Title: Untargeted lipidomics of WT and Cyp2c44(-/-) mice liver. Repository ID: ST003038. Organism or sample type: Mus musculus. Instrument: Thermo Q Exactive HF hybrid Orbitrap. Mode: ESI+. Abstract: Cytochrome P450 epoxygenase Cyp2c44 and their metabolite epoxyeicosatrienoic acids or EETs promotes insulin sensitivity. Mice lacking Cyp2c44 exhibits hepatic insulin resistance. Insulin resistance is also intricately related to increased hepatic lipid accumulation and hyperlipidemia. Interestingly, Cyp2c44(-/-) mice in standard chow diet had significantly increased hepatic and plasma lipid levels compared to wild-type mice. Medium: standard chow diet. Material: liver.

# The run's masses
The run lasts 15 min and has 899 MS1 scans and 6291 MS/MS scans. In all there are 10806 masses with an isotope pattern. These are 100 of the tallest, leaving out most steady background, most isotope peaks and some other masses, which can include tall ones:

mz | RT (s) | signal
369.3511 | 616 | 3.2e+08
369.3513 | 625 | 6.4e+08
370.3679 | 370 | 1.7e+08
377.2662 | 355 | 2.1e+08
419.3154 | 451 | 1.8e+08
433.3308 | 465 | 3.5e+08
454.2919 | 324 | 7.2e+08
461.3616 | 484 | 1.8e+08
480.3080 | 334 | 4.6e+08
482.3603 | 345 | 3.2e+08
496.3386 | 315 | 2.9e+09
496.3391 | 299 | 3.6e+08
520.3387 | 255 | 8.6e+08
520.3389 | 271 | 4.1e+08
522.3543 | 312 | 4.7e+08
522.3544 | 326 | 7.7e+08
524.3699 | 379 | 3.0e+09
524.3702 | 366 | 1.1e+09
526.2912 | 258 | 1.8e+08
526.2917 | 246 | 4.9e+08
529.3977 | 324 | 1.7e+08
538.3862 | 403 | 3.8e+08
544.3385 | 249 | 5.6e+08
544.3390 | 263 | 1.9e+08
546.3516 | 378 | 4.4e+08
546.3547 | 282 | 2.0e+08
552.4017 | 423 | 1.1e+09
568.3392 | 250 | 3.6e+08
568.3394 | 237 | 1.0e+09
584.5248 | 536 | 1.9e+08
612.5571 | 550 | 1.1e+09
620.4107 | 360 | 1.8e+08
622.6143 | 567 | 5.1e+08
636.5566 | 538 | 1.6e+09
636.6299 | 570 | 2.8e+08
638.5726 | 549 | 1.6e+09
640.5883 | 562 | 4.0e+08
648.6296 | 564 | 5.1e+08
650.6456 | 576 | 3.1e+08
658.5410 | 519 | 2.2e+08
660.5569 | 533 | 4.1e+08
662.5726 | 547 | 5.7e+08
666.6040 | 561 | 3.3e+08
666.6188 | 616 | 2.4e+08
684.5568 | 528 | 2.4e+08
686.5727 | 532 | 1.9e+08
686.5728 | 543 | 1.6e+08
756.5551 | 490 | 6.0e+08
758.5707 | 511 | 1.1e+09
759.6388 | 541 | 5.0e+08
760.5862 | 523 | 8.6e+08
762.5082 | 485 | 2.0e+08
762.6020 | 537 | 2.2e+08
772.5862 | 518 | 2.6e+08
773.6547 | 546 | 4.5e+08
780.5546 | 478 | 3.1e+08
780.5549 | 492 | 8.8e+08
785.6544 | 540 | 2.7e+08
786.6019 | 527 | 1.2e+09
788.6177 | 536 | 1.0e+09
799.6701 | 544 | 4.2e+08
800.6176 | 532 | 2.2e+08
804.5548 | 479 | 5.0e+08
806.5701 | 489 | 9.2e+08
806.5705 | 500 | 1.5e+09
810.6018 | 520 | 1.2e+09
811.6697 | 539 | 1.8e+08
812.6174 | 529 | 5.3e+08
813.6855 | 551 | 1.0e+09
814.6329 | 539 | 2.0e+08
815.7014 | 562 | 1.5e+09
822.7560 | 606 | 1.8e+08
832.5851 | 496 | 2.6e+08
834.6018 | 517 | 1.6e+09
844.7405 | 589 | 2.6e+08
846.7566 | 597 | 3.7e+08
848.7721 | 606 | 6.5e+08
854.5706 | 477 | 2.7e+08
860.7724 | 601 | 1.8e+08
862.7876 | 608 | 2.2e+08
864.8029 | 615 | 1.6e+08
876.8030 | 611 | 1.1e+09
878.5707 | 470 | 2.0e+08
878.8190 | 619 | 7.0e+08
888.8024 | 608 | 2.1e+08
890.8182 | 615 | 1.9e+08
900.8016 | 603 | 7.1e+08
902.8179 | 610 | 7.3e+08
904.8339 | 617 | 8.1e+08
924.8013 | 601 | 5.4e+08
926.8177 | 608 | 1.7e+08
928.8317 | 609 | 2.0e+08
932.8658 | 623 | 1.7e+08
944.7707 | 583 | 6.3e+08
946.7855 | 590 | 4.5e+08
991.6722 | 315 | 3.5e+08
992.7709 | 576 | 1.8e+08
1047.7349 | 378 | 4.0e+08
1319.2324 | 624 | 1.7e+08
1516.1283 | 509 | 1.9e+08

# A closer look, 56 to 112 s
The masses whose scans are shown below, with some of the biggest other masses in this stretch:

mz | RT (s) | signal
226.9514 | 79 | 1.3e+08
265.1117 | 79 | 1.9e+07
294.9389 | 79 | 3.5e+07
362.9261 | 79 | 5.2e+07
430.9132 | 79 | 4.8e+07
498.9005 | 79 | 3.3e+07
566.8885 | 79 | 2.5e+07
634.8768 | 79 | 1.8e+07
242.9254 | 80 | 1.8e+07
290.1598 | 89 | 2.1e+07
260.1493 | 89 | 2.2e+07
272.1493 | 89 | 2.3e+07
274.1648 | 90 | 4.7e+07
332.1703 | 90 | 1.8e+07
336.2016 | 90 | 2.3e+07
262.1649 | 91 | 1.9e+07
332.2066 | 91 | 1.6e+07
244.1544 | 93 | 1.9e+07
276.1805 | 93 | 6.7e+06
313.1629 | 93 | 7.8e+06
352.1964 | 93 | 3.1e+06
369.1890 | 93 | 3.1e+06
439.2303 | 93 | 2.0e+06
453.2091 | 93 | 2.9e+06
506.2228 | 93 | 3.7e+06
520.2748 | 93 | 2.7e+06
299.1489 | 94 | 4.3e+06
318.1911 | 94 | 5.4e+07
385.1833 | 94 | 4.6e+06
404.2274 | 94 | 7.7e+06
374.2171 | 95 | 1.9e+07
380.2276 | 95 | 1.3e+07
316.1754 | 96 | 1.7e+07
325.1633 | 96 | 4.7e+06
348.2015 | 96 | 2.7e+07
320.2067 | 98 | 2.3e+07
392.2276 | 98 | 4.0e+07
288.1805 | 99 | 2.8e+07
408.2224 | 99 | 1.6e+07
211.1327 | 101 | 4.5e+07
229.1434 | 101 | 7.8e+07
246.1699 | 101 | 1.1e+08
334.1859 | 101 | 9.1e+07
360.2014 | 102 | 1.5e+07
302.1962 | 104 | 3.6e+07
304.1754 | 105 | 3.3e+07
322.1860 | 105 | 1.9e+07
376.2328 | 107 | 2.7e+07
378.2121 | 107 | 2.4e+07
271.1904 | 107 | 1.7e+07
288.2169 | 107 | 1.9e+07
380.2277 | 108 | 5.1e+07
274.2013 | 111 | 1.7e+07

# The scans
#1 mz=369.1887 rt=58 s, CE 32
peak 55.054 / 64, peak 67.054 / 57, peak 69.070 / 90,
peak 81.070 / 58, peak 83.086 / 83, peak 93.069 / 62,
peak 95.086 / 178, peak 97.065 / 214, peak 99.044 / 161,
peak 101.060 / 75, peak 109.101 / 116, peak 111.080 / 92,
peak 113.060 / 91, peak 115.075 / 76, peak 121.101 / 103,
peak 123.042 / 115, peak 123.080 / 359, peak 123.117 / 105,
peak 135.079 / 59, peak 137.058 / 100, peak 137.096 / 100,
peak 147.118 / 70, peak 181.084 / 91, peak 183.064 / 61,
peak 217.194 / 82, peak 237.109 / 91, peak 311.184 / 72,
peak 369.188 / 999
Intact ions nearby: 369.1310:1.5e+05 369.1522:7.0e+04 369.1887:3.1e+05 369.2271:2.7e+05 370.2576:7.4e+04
Ion formula probably C17H30NaO7+. This spectrum alone may not be enough to confirm it. (p = 0.53) The spectrum may be mixed.
Fragment ions:
- 55.054: C4H7+
- 67.054: C5H7+
- 69.070: C5H9+
- 81.070: C6H9+
- 83.086: C6H11+
- 93.069: C7H9+
- 95.086: C7H11+
- 97.065: C6H9O+
- 99.044: C5H7O2+
- 101.060: C5H9O2+
- 109.101: C8H13+
- 111.080: C7H11O+
- 113.060: C6H9O2+
- 115.075: C6H11O2+
- 123.042: C5H8NaO2+
- 135.079: C9H11O+
- 137.058: C6H10NaO2+
- 137.096: C9H13O+
- 147.118: C11H15+
- 181.084: C8H14NaO3+
- 183.064: C7H12NaO4+
- 237.109: C11H18NaO4+
- 369.188: C17H30NaO7+ precursor

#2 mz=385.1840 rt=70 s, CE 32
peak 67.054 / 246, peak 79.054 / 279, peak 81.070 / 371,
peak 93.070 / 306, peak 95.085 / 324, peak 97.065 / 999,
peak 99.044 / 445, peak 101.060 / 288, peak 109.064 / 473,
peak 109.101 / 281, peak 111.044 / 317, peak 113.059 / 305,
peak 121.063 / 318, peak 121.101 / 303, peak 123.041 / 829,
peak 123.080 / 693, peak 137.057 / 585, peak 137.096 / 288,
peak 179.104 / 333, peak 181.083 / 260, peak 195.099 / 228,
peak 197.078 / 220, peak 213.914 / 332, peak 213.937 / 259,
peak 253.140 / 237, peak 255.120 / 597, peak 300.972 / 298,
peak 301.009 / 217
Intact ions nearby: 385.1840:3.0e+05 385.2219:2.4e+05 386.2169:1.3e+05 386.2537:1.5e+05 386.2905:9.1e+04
Small ions: 137.096 C9H13O+, 109.101 C8H13+, 95.085 C7H11+, 93.070 C7H9+, 81.070 C6H9+, 79.054 C6H7+, 67.054 C5H7+. The spectrum may be mixed.

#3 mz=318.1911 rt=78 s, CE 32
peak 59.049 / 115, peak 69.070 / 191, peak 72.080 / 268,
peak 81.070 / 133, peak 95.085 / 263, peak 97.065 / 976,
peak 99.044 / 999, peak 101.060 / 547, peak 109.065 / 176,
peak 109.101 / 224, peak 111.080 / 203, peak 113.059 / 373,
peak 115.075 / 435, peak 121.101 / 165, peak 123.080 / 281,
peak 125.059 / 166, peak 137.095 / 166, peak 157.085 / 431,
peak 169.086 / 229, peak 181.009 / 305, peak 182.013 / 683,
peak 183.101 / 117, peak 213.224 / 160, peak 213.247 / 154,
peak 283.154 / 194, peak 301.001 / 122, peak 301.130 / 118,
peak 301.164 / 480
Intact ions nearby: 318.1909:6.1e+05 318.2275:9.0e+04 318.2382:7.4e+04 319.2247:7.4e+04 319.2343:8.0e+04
The ion is C15H28NO6+. (p = 0.96).
Fragment ions:
- 59.049: C3H7O+
- 69.070: C5H9+
- 81.070: C6H9+
- 95.085: C7H11+
- 97.065: C6H9O+
- 99.044: C5H7O2+
- 101.060: C5H9O2+
- 109.065: C7H9O+
- 109.101: C8H13+
- 111.080: C7H11O+
- 113.059: C6H9O2+
- 115.075: C6H11O2+
- 125.059: C7H9O2+
- 137.095: C9H13O+
- 157.085: C8H13O3+
- 169.086: C9H13O3+
- 183.101: C10H15O3+
- 283.154: C15H23O5+ loss of H2O + NH3
- 301.164: C15H25O6+ loss of NH3

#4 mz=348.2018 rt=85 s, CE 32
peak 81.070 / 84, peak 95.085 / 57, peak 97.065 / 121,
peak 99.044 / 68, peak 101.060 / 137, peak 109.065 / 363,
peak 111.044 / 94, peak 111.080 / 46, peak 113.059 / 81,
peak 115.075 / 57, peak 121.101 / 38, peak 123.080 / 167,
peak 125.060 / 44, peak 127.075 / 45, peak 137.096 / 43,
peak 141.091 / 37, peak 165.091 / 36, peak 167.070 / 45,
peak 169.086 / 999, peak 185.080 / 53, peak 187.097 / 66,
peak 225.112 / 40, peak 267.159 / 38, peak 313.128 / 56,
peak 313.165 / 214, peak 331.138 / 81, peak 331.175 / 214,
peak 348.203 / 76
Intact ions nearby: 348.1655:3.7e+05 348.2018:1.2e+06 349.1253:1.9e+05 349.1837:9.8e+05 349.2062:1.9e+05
Ion C16H30NO7+, likely [M+NH4]+ of C16H26O7; structure open. (p = 0.93).
Fragment ions:
- 81.070: C6H9+
- 95.085: C7H11+
- 97.065: C6H9O+
- 99.044: C5H7O2+
- 101.060: C5H9O2+
- 109.065: C7H9O+
- 111.044: C6H7O2+
- 111.080: C7H11O+
- 113.059: C6H9O2+
- 115.075: C6H11O2+
- 125.060: C7H9O2+
- 127.075: C7H11O2+
- 137.096: C9H13O+
- 167.070: C9H11O3+
- 169.086: C9H13O3+
- 185.080: C9H13O4+
- 187.097: C9H15O4+
- 313.165: C16H25O6+ loss of H2O + NH3
- 331.175: C16H27O7+ loss of NH3
- 348.203: C16H30NO7+ precursor

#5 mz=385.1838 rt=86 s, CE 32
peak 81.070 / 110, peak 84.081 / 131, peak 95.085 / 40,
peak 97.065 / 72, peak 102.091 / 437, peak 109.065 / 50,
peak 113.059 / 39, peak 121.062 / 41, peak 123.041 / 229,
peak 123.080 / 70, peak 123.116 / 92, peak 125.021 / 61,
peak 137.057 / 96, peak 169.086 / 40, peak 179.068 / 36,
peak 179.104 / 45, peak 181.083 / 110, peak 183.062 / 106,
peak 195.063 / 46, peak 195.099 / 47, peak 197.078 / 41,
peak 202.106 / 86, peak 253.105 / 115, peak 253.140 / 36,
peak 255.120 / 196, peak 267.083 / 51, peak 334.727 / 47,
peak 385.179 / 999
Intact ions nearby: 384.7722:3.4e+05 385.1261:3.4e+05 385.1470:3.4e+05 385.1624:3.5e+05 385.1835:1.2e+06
Small ions: 95.085 C7H11+, 84.081 C5H10N+, 81.070 C6H9+. Possible markers: 84.081 (lysine or pipecolate immonium). The spectrum may be mixed.

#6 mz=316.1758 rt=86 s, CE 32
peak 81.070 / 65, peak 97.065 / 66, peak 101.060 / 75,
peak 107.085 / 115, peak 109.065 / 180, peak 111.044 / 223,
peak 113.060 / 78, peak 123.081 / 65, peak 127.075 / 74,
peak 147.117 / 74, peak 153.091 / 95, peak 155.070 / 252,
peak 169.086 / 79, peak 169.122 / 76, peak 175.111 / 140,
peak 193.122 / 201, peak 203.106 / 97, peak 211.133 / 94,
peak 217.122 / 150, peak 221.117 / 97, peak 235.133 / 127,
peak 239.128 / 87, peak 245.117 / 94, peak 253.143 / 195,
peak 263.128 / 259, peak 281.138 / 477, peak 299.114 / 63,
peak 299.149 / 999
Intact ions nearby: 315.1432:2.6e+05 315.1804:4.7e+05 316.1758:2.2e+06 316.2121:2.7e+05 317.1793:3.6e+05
Ion C15H26NO6+, likely [M+NH4]+ of C15H22O6; structure open. (p = 0.97).
Fragment ions:
- 81.070: C6H9+
- 97.065: C6H9O+
- 101.060: C5H9O2+
- 107.085: C8H11+
- 109.065: C7H9O+
- 111.044: C6H7O2+
- 113.060: C6H9O2+
- 127.075: C7H11O2+
- 147.117: C11H15+
- 153.091: C9H13O2+
- 155.070: C8H11O3+
- 169.086: C9H13O3+
- 169.122: C10H17O2+
- 175.111: C12H15O+
- 193.122: C12H17O2+
- 203.106: C13H15O2+
- 211.133: C12H19O3+
- 217.122: C14H17O2+
- 221.117: C13H17O3+
- 235.133: C14H19O3+
- 239.128: C13H19O4+ loss of C2H7NO2
- 245.117: C15H17O3+
- 253.143: C14H21O4+ loss of CH5NO2
- 263.128: C15H19O4+ loss of 2 H2O + NH3
- 281.138: C15H21O5+ loss of H2O + NH3
- 299.149: C15H23O6+ loss of NH3

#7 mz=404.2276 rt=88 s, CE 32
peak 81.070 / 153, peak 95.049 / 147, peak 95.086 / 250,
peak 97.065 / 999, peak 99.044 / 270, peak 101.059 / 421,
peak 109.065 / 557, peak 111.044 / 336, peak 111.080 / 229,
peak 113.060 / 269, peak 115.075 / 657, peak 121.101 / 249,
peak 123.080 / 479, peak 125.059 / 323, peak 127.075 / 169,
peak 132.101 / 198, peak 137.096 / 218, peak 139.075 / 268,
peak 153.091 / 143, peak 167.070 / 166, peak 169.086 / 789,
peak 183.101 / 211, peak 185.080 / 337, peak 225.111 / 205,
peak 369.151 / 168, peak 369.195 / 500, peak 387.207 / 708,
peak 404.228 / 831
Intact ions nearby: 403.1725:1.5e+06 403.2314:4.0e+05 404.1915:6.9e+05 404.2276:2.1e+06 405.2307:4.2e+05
Ion C19H34NO8+, likely [M+NH4]+ of C19H30O8; structure open. (p = 0.88).
Fragment ions:
- 81.070: C6H9+
- 95.049: C6H7O+
- 95.086: C7H11+
- 97.065: C6H9O+
- 99.044: C5H7O2+
- 101.059: C5H9O2+
- 109.065: C7H9O+
- 111.044: C6H7O2+
- 111.080: C7H11O+
- 113.060: C6H9O2+
- 115.075: C6H11O2+
- 125.059: C7H9O2+
- 127.075: C7H11O2+
- 137.096: C9H13O+
- 139.075: C8H11O2+
- 153.091: C9H13O2+
- 167.070: C9H11O3+
- 169.086: C9H13O3+
- 183.101: C10H15O3+
- 185.080: C9H13O4+
- 225.111: C12H17O4+
- 404.228: C19H34NO8+ precursor

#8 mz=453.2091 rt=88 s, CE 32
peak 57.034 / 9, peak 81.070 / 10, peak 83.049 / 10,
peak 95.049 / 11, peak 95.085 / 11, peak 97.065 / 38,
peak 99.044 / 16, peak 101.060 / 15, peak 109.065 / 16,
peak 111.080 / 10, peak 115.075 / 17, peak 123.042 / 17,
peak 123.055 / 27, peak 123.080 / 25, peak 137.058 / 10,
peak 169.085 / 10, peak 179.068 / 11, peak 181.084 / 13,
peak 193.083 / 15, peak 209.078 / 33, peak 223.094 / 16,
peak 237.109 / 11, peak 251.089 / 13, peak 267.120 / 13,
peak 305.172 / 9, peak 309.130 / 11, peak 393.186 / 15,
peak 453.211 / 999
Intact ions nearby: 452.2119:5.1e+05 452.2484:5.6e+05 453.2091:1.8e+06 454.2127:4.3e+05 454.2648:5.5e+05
Ion formula probably C21H34NaO9+. (p = 0.70).
Possible structures for C21H34O9 [M+Na]+ (probability):
- C=CCOC1OC(C)C(OC(C)=O)C(OC2OC(C)C(C)C3OC(C)(C)OC23)C1O (15%)
- something else (85%)
Fragment ions:
- 57.034: C3H5O+
- 81.070: C6H9+
- 83.049: C5H7O+
- 95.049: C6H7O+
- 95.085: C7H11+
- 97.065: C6H9O+
- 99.044: C5H7O2+
- 101.060: C5H9O2+
- 109.065: C7H9O+
- 111.080: C7H11O+
- 115.075: C6H11O2+
- 123.042: C5H8NaO2+
- 137.058: C6H10NaO2+
- 169.085: C9H13O3+
- 179.068: C8H12NaO3+
- 181.084: C8H14NaO3+
- 193.083: C9H14NaO3+
- 209.078: C9H14NaO4+
- 223.094: C10H16NaO4+
- 237.109: C11H18NaO4+
- 251.089: C11H16NaO5+
- 267.120: C12H20NaO5+
- 305.172: C16H26NaO4+
- 309.130: C14H22NaO6+
- 393.186: C19H30NaO7+ loss of C2H4O2
- 453.211: C21H34NaO9+ precursor

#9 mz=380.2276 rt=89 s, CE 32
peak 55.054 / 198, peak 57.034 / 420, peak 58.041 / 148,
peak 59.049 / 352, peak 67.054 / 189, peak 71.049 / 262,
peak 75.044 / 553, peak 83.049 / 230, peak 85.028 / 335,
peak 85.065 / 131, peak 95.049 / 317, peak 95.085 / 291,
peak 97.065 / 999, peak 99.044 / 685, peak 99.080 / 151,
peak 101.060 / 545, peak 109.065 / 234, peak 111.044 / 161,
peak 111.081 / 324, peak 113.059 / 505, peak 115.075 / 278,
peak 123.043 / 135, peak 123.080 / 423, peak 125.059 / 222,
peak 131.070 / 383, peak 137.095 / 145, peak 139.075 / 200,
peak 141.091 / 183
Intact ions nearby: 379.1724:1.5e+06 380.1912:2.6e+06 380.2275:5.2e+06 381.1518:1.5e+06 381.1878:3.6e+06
Ion C17H34NO8+, likely [M+NH4]+ of C17H30O8; structure open. (p = 0.95).
Fragment ions:
- 55.054: C4H7+
- 57.034: C3H5O+
- 59.049: C3H7O+
- 67.054: C5H7+
- 71.049: C4H7O+
- 75.044: C3H7O2+
- 83.049: C5H7O+
- 85.028: C4H5O2+
- 85.065: C5H9O+
- 95.049: C6H7O+
- 95.085: C7H11+
- 97.065: C6H9O+
- 99.044: C5H7O2+
- 99.080: C6H11O+
- 101.060: C5H9O2+
- 109.065: C7H9O+
- 111.044: C6H7O2+
- 111.081: C7H11O+
- 113.059: C6H9O2+
- 115.075: C6H11O2+
- 123.043: C7H7O2+
- 125.059: C7H9O2+
- 131.070: C6H11O3+
- 137.095: C9H13O+
- 139.075: C8H11O2+
- 141.091: C8H13O2+

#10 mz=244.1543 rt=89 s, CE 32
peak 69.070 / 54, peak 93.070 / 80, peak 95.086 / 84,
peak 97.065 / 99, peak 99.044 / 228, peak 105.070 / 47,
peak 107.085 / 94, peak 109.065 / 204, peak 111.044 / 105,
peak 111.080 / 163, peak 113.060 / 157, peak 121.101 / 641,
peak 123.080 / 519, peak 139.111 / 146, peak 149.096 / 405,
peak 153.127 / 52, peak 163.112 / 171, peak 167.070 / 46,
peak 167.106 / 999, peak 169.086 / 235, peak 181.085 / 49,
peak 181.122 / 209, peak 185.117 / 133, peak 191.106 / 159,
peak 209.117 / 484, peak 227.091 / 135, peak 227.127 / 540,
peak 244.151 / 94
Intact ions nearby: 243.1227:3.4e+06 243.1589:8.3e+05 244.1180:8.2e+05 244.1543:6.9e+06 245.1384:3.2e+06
The ion is C12H22NO4+. (p = 1.00).
Fragment ions:
- 69.070: C5H9+
- 93.070: C7H9+
- 95.086: C7H11+
- 97.065: C6H9O+
- 99.044: C5H7O2+
- 105.070: C8H9+
- 107.085: C8H11+
- 109.065: C7H9O+
- 111.044: C6H7O2+
- 111.080: C7H11O+
- 113.060: C6H9O2+
- 139.111: C9H15O+
- 149.096: C10H13O+
- 153.127: C10H17O+ loss of C2H5NO3
- 163.112: C11H15O+
- 167.070: C9H11O3+
- 167.106: C10H15O2+ loss of C2H7NO2
- 169.086: C9H13O3+ loss of C3H9NO
- 181.085: C10H13O3+
- 181.122: C11H17O2+ loss of CH5NO2
- 185.117: C10H17O3+ loss of C2H5NO
- 191.106: C12H15O2+ loss of 2 H2O + NH3
- 209.117: C12H17O3+ loss of H2O + NH3
- 227.127: C12H19O4+ loss of NH3
- 244.151: C12H22NO4+ precursor

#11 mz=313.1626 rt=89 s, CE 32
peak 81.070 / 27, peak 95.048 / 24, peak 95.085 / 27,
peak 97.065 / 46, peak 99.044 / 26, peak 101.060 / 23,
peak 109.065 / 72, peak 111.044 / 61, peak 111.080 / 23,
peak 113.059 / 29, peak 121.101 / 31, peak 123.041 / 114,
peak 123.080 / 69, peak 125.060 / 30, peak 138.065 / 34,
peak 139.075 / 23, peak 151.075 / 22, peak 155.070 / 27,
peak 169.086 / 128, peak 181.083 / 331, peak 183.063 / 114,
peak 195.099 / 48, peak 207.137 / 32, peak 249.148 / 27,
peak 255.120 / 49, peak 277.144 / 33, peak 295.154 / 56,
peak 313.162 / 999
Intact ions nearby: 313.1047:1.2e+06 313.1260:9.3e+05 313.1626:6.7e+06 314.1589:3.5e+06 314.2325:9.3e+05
Ion C14H26NaO6+, likely [M+Na]+ of C14H26O6; structure open. (p = 0.75).
Fragment ions:
- 81.070: C6H9+
- 95.085: C7H11+
- 97.065: C6H9O+
- 99.044: C5H7O2+
- 101.060: C5H9O2+
- 109.065: C7H9O+
- 111.044: C6H7O2+
- 111.080: C7H11O+
- 113.059: C6H9O2+
- 123.041: C5H8NaO2+
- 125.060: C7H9O2+
- 139.075: C8H11O2+
- 151.075: C9H11O2+
- 155.070: C8H11O3+
- 169.086: C9H13O3+
- 181.083: C8H14NaO3+
- 183.063: C7H12NaO4+
- 195.099: C9H16NaO3+
- 207.137: C13H19O2+
- 255.120: C11H20NaO5+ loss of C3H6O
- 313.162: C14H26NaO6+ precursor

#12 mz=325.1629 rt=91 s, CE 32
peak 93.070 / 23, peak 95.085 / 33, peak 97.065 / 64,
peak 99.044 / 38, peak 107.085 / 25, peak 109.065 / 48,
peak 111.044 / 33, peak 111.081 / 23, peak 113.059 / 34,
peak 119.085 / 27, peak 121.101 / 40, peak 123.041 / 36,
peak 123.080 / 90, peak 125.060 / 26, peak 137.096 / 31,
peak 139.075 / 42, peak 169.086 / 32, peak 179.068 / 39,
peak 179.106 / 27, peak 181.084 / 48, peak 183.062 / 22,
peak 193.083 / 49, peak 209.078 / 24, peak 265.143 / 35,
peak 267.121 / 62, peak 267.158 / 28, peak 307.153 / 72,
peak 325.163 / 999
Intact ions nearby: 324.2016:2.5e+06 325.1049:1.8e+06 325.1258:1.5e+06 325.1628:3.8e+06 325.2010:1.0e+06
Ion formula probably C15H26NaO6+. This ion alone may not settle the call. (p = 0.74) The spectrum may be mixed.
Fragment ions:
- 93.070: C7H9+
- 95.085: C7H11+
- 97.065: C6H9O+
- 99.044: C5H7O2+
- 107.085: C8H11+
- 109.065: C7H9O+
- 111.044: C6H7O2+
- 111.081: C7H11O+
- 113.059: C6H9O2+
- 119.085: C9H11+
- 123.041: C5H8NaO2+
- 125.060: C7H9O2+
- 137.096: C9H13O+
- 139.075: C8H11O2+
- 169.086: C9H13O3+
- 179.068: C8H12NaO3+
- 179.106: C11H15O2+
- 181.084: C8H14NaO3+
- 183.062: C7H12NaO4+
- 193.083: C9H14NaO3+
- 209.078: C9H14NaO4+
- 265.143: C15H21O4+
- 267.158: C15H23O4+
- 307.153: C15H24NaO5+ loss of H2O
- 325.163: C15H26NaO6+ precursor

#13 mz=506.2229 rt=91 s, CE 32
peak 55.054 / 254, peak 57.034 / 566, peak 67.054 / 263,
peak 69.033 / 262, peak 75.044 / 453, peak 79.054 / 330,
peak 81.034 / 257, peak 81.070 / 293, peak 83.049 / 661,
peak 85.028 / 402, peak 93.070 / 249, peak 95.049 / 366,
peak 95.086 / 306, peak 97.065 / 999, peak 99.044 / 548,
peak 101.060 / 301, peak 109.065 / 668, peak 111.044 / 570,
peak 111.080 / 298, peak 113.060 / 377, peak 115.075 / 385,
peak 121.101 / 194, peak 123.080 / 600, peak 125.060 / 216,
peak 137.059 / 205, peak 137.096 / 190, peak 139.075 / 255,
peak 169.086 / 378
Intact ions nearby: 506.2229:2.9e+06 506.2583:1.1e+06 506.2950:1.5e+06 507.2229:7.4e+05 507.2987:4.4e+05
Ranked ion formulas (unconfirmed): C22H36NO12+ 0.66. If C22H36NO12+: assigned ions: 169.086 C9H13O3+, 139.075 C8H11O2+, 137.096 C9H13O+, 137.059 C8H9O2+, 125.060 C7H9O2+, 115.075 C6H11O2+, 113.060 C6H9O2+, 111.080 C7H11O+, 111.044 C6H7O2+, 109.065 C7H9O+, 101.060 C5H9O2+, 99.044 C5H7O2+, 97.065 C6H9O+, 95.086 C7H11+, 95.049 C6H7O+, 93.070 C7H9+, 85.028 C4H5O2+, 83.049 C5H7O+, 81.070 C6H9+, 81.034 C5H5O+, 79.054 C6H7+, 75.044 C3H7O2+, 69.033 C4H5O+, 67.054 C5H7+, 57.034 C3H5O+, 55.054 C4H7+.

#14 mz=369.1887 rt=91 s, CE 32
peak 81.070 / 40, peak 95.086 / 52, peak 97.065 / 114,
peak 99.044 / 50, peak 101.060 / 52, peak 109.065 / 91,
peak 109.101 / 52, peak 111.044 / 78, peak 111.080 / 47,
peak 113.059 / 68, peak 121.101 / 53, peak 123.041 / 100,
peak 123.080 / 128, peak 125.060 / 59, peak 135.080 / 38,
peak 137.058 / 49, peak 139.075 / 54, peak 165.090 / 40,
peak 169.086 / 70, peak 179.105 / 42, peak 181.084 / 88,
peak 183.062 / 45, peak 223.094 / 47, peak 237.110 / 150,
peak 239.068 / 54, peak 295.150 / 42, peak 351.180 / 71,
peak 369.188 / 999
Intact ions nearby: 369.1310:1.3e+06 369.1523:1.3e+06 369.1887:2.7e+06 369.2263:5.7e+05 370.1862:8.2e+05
Appears at about the same time as scan 7, and the two masses fit one molecule, C19H30O8, as [M+NH4]+ there and [M+H-H2O]+ here. Going by this scan only: Ion formula probably C17H30NaO7+. This spectrum alone may not be enough to confirm it. (p = 0.55) The spectrum may be mixed.
Fragment ions:
- 81.070: C6H9+
- 95.086: C7H11+
- 97.065: C6H9O+
- 99.044: C5H7O2+
- 101.060: C5H9O2+
- 109.065: C7H9O+
- 109.101: C8H13+
- 111.044: C6H7O2+
- 111.080: C7H11O+
- 113.059: C6H9O2+
- 123.041: C5H8NaO2+
- 125.060: C7H9O2+
- 135.080: C9H11O+
- 137.058: C6H10NaO2+
- 139.075: C8H11O2+
- 165.090: C10H13O2+
- 169.086: C9H13O3+
- 179.105: C11H15O2+
- 181.084: C8H14NaO3+
- 183.062: C7H12NaO4+
- 223.094: C10H16NaO4+
- 237.110: C11H18NaO4+
- 295.150: C14H24NaO5+ loss of C3H6O2
- 369.188: C17H30NaO7+ precursor

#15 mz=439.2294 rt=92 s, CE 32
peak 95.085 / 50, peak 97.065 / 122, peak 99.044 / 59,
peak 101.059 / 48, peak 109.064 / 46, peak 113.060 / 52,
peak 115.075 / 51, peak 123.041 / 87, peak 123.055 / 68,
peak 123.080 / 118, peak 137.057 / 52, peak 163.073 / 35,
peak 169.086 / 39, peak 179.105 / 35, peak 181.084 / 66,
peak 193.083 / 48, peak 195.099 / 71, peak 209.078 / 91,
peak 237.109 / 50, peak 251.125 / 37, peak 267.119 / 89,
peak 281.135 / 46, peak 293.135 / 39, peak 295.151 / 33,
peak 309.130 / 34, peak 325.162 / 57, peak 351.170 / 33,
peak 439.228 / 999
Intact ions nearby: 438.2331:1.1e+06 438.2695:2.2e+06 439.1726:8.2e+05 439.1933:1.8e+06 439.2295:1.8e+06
Ion formula probably C21H36NaO8+. This scan alone may not settle the call. (p = 0.73) The spectrum may be mixed.
Fragment ions:
- 95.085: C7H11+
- 97.065: C6H9O+
- 99.044: C5H7O2+
- 101.059: C5H9O2+
- 109.064: C7H9O+
- 113.060: C6H9O2+
- 115.075: C6H11O2+
- 123.041: C5H8NaO2+
- 137.057: C6H10NaO2+
- 163.073: C8H12NaO2+
- 169.086: C9H13O3+
- 179.105: C9H16NaO2+
- 181.084: C8H14NaO3+
- 193.083: C9H14NaO3+
- 195.099: C9H16NaO3+
- 209.078: C9H14NaO4+
- 237.109: C11H18NaO4+
- 251.125: C12H20NaO4+
- 267.119: C12H20NaO5+
- 281.135: C13H22NaO5+
- 293.135: C14H22NaO5+
- 295.151: C14H24NaO5+
- 309.130: C14H22NaO6+
- 439.228: C21H36NaO8+ precursor

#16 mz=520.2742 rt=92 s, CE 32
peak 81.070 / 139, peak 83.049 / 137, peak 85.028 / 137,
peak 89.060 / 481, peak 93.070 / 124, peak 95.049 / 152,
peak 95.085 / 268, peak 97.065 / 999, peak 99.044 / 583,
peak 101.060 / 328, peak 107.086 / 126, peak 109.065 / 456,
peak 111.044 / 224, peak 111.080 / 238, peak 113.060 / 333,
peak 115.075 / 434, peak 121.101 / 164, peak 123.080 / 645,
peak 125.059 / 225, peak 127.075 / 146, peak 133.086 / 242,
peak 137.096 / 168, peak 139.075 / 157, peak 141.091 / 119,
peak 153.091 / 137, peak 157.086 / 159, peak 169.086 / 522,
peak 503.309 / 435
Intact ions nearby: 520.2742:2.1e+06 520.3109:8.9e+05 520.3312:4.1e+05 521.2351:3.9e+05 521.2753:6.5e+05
Small ions: 107.086 C8H11+, 95.085 C7H11+, 93.070 C7H9+, 89.060 C4H9O2+, 85.028 C4H5O2+, 81.070 C6H9+. Possible markers: 89.060 (polyethylene glycol unit).

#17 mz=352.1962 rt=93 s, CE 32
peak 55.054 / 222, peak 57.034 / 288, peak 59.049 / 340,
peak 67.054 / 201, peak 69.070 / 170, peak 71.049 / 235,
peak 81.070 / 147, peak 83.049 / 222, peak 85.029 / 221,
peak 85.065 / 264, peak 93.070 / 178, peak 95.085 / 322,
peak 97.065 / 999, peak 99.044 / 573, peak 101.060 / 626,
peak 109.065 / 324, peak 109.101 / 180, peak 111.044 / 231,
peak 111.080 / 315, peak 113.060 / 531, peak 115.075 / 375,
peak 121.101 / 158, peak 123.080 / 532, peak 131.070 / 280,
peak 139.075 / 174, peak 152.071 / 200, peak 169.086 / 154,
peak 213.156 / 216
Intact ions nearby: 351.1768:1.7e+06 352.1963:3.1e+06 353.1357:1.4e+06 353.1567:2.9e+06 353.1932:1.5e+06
Ion C15H30NO8+, likely [M+NH4]+ of C15H26O8; structure open. (p = 0.88).
Fragment ions:
- 55.054: C4H7+
- 57.034: C3H5O+
- 59.049: C3H7O+
- 67.054: C5H7+
- 69.070: C5H9+
- 71.049: C4H7O+
- 81.070: C6H9+
- 83.049: C5H7O+
- 85.029: C4H5O2+
- 85.065: C5H9O+
- 93.070: C7H9+
- 95.085: C7H11+
- 97.065: C6H9O+
- 99.044: C5H7O2+
- 101.060: C5H9O2+
- 109.065: C7H9O+
- 109.101: C8H13+
- 111.044: C6H7O2+
- 111.080: C7H11O+
- 113.060: C6H9O2+
- 115.075: C6H11O2+
- 131.070: C6H11O3+
- 139.075: C8H11O2+
- 152.071: C8H10NO2+
- 169.086: C9H13O3+

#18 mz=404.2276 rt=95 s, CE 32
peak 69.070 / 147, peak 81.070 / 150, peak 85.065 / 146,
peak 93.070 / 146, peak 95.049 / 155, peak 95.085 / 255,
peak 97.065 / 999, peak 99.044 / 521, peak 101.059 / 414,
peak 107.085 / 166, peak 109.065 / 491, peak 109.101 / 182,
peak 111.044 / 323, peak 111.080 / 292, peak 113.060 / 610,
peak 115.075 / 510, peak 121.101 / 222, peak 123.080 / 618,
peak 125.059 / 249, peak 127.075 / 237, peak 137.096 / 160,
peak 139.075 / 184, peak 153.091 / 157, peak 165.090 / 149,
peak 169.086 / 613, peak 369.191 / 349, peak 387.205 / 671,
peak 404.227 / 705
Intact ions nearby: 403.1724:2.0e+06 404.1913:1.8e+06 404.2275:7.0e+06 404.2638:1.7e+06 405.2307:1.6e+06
Ion C19H34NO8+, likely [M+NH4]+ of C19H30O8; structure open. (p = 0.89).
Fragment ions:
- 69.070: C5H9+
- 81.070: C6H9+
- 85.065: C5H9O+
- 93.070: C7H9+
- 95.049: C6H7O+
- 95.085: C7H11+
- 97.065: C6H9O+
- 99.044: C5H7O2+
- 101.059: C5H9O2+
- 107.085: C8H11+
- 109.065: C7H9O+
- 109.101: C8H13+
- 111.044: C6H7O2+
- 111.080: C7H11O+
- 113.060: C6H9O2+
- 115.075: C6H11O2+
- 125.059: C7H9O2+
- 127.075: C7H11O2+
- 137.096: C9H13O+
- 139.075: C8H11O2+
- 153.091: C9H13O2+
- 165.090: C10H13O2+
- 169.086: C9H13O3+
- 369.191: C19H29O7+ loss of H2O + NH3
- 404.227: C19H34NO8+ precursor

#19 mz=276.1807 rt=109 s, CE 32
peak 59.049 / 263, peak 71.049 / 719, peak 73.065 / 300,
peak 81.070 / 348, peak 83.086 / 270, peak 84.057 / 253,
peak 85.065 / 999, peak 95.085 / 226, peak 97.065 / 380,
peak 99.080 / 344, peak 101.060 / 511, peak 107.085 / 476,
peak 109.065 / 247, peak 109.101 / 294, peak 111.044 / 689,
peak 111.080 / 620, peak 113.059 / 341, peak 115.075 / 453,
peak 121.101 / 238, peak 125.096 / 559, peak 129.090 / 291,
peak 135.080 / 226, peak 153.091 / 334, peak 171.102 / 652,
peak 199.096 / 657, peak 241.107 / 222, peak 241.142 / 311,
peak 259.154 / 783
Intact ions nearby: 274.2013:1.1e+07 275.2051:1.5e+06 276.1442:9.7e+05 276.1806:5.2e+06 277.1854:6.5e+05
Ion formula probably C13H26NO5+. (p = 0.86).
Fragment ions:
- 59.049: C3H7O+
- 71.049: C4H7O+
- 73.065: C4H9O+
- 81.070: C6H9+
- 83.086: C6H11+
- 85.065: C5H9O+
- 95.085: C7H11+
- 97.065: C6H9O+
- 99.080: C6H11O+
- 101.060: C5H9O2+
- 107.085: C8H11+
- 109.065: C7H9O+
- 109.101: C8H13+
- 111.044: C6H7O2+
- 111.080: C7H11O+
- 113.059: C6H9O2+
- 115.075: C6H11O2+
- 125.096: C8H13O+
- 129.090: C7H13O2+
- 135.080: C9H11O+
- 171.102: C9H15O3+
- 199.096: C10H15O4+
- 241.142: C13H21O4+ loss of H2O + NH3
- 259.154: C13H23O5+ loss of NH3

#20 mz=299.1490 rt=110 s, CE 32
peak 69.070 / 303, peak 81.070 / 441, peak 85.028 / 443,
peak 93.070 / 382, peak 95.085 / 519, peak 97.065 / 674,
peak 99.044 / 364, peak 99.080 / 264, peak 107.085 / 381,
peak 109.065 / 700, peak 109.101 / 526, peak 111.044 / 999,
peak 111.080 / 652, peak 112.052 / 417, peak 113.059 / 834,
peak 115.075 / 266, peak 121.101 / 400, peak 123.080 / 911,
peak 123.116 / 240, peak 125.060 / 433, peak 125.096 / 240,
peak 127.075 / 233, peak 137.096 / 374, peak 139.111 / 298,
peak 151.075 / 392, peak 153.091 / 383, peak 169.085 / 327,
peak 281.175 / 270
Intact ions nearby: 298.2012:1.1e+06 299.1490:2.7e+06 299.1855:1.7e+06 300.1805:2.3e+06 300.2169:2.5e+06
This mass peaks at the same time as that of scan 6, and together they fit one molecule, C15H22O6, as [M+NH4]+ there and [M+H]+ here. So this ion is probably C15H23O6+.
Fragment ions:
- 69.070: C5H9+
- 81.070: C6H9+
- 85.028: C4H5O2+
- 93.070: C7H9+
- 95.085: C7H11+
- 97.065: C6H9O+
- 99.044: C5H7O2+
- 99.080: C6H11O+
- 107.085: C8H11+
- 109.065: C7H9O+
- 109.101: C8H13+
- 111.044: C6H7O2+
- 111.080: C7H11O+
- 113.059: C6H9O2+
- 115.075: C6H11O2+
- 125.060: C7H9O2+
- 125.096: C8H13O+
- 127.075: C7H11O2+
- 137.096: C9H13O+
- 139.111: C9H15O+
- 151.075: C9H11O2+
- 153.091: C9H13O2+
- 169.085: C9H13O3+

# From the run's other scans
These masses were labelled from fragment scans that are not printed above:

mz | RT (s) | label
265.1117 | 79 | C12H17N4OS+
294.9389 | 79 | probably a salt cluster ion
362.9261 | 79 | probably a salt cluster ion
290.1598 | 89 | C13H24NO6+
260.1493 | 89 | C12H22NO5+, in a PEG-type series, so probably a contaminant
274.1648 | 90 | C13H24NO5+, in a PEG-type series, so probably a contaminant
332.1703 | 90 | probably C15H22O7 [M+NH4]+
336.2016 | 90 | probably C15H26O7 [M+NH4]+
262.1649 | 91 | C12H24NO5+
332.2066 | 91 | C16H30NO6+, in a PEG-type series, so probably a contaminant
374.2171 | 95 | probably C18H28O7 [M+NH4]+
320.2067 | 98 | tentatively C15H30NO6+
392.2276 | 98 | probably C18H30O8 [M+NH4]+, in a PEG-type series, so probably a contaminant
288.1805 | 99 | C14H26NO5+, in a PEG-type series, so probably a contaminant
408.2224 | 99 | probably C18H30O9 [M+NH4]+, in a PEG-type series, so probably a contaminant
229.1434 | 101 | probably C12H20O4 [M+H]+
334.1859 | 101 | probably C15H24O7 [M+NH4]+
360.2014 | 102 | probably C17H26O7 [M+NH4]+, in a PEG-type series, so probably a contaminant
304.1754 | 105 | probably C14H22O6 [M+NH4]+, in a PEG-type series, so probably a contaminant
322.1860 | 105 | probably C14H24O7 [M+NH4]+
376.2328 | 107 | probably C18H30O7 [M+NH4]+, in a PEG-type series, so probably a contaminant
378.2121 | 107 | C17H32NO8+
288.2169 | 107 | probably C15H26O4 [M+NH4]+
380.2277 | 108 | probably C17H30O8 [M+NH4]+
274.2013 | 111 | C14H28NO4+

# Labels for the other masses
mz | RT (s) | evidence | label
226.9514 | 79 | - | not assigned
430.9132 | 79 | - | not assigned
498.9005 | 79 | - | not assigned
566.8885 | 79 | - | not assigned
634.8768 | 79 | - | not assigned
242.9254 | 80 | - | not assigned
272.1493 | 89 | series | probably an ethoxylated polymer, in a series 44.026 Da apart in neutral mass
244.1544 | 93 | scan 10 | C12H22NO4+, in a PEG-type series, so probably a contaminant
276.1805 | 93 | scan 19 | tentatively C13H26NO5+
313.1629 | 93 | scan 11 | probably C14H26O6 [M+Na]+
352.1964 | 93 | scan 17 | probably C15H26O8 [M+NH4]+
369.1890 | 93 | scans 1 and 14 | tentatively C17H30NaO7+ (the spectrum may be mixed)
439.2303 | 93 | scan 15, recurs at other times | tentatively C21H36NaO8+ (the spectrum may be mixed) (perhaps background, or a peak's tail)
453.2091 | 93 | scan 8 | tentatively C21H34NaO9+
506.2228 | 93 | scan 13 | not assigned
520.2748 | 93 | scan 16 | not assigned
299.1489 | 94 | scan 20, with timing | probably [M+H]+ of the molecule that gives 316.1754 (C15H22O6), in a PEG-type series, so probably a contaminant
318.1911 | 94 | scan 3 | C15H28NO6+, in a PEG-type series, so probably a contaminant
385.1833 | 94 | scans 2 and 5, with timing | probably [M+Na]+ of the molecule that gives 380.2276 (C17H30O8)
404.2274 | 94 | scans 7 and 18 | probably C19H30O8 [M+NH4]+, in a PEG-type series, so probably a contaminant
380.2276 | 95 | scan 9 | probably C17H30O8 [M+NH4]+
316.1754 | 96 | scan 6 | probably C15H22O6 [M+NH4]+, in a PEG-type series, so probably a contaminant
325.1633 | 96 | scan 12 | tentatively C15H26NaO6+ (the spectrum may be mixed)
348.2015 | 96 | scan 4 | probably C16H26O7 [M+NH4]+, in a PEG-type series, so probably a contaminant
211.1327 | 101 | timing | probably [M+H-H2O]+ of the molecule that gives 229.1434 (C12H20O4)
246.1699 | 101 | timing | probably [M+NH4]+ of the molecule that gives 229.1434 (C12H20O4)
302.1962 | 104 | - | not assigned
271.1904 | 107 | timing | probably [M+H]+ of the molecule that gives 288.2169 (C15H26O4)

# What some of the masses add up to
- At 95 s, 2 masses probably come from one molecule, C17H30O8: 380.2276 [M+NH4]+ and 385.1833 [M+Na]+.
- At 96 s, 2 masses probably come from one molecule, C15H22O6, in a PEG-type series, so probably a contaminant: 316.1754 [M+NH4]+ and 299.1489 [M+H]+.
- At 101 s, 3 masses probably come from one molecule, C12H20O4: 229.1434 [M+H]+, 246.1699 [M+NH4]+ and 211.1327 [M+H-H2O]+.
- At 107 s, 2 masses probably come from one molecule, C15H26O4: 288.2169 [M+NH4]+ and 271.1904 [M+H]+.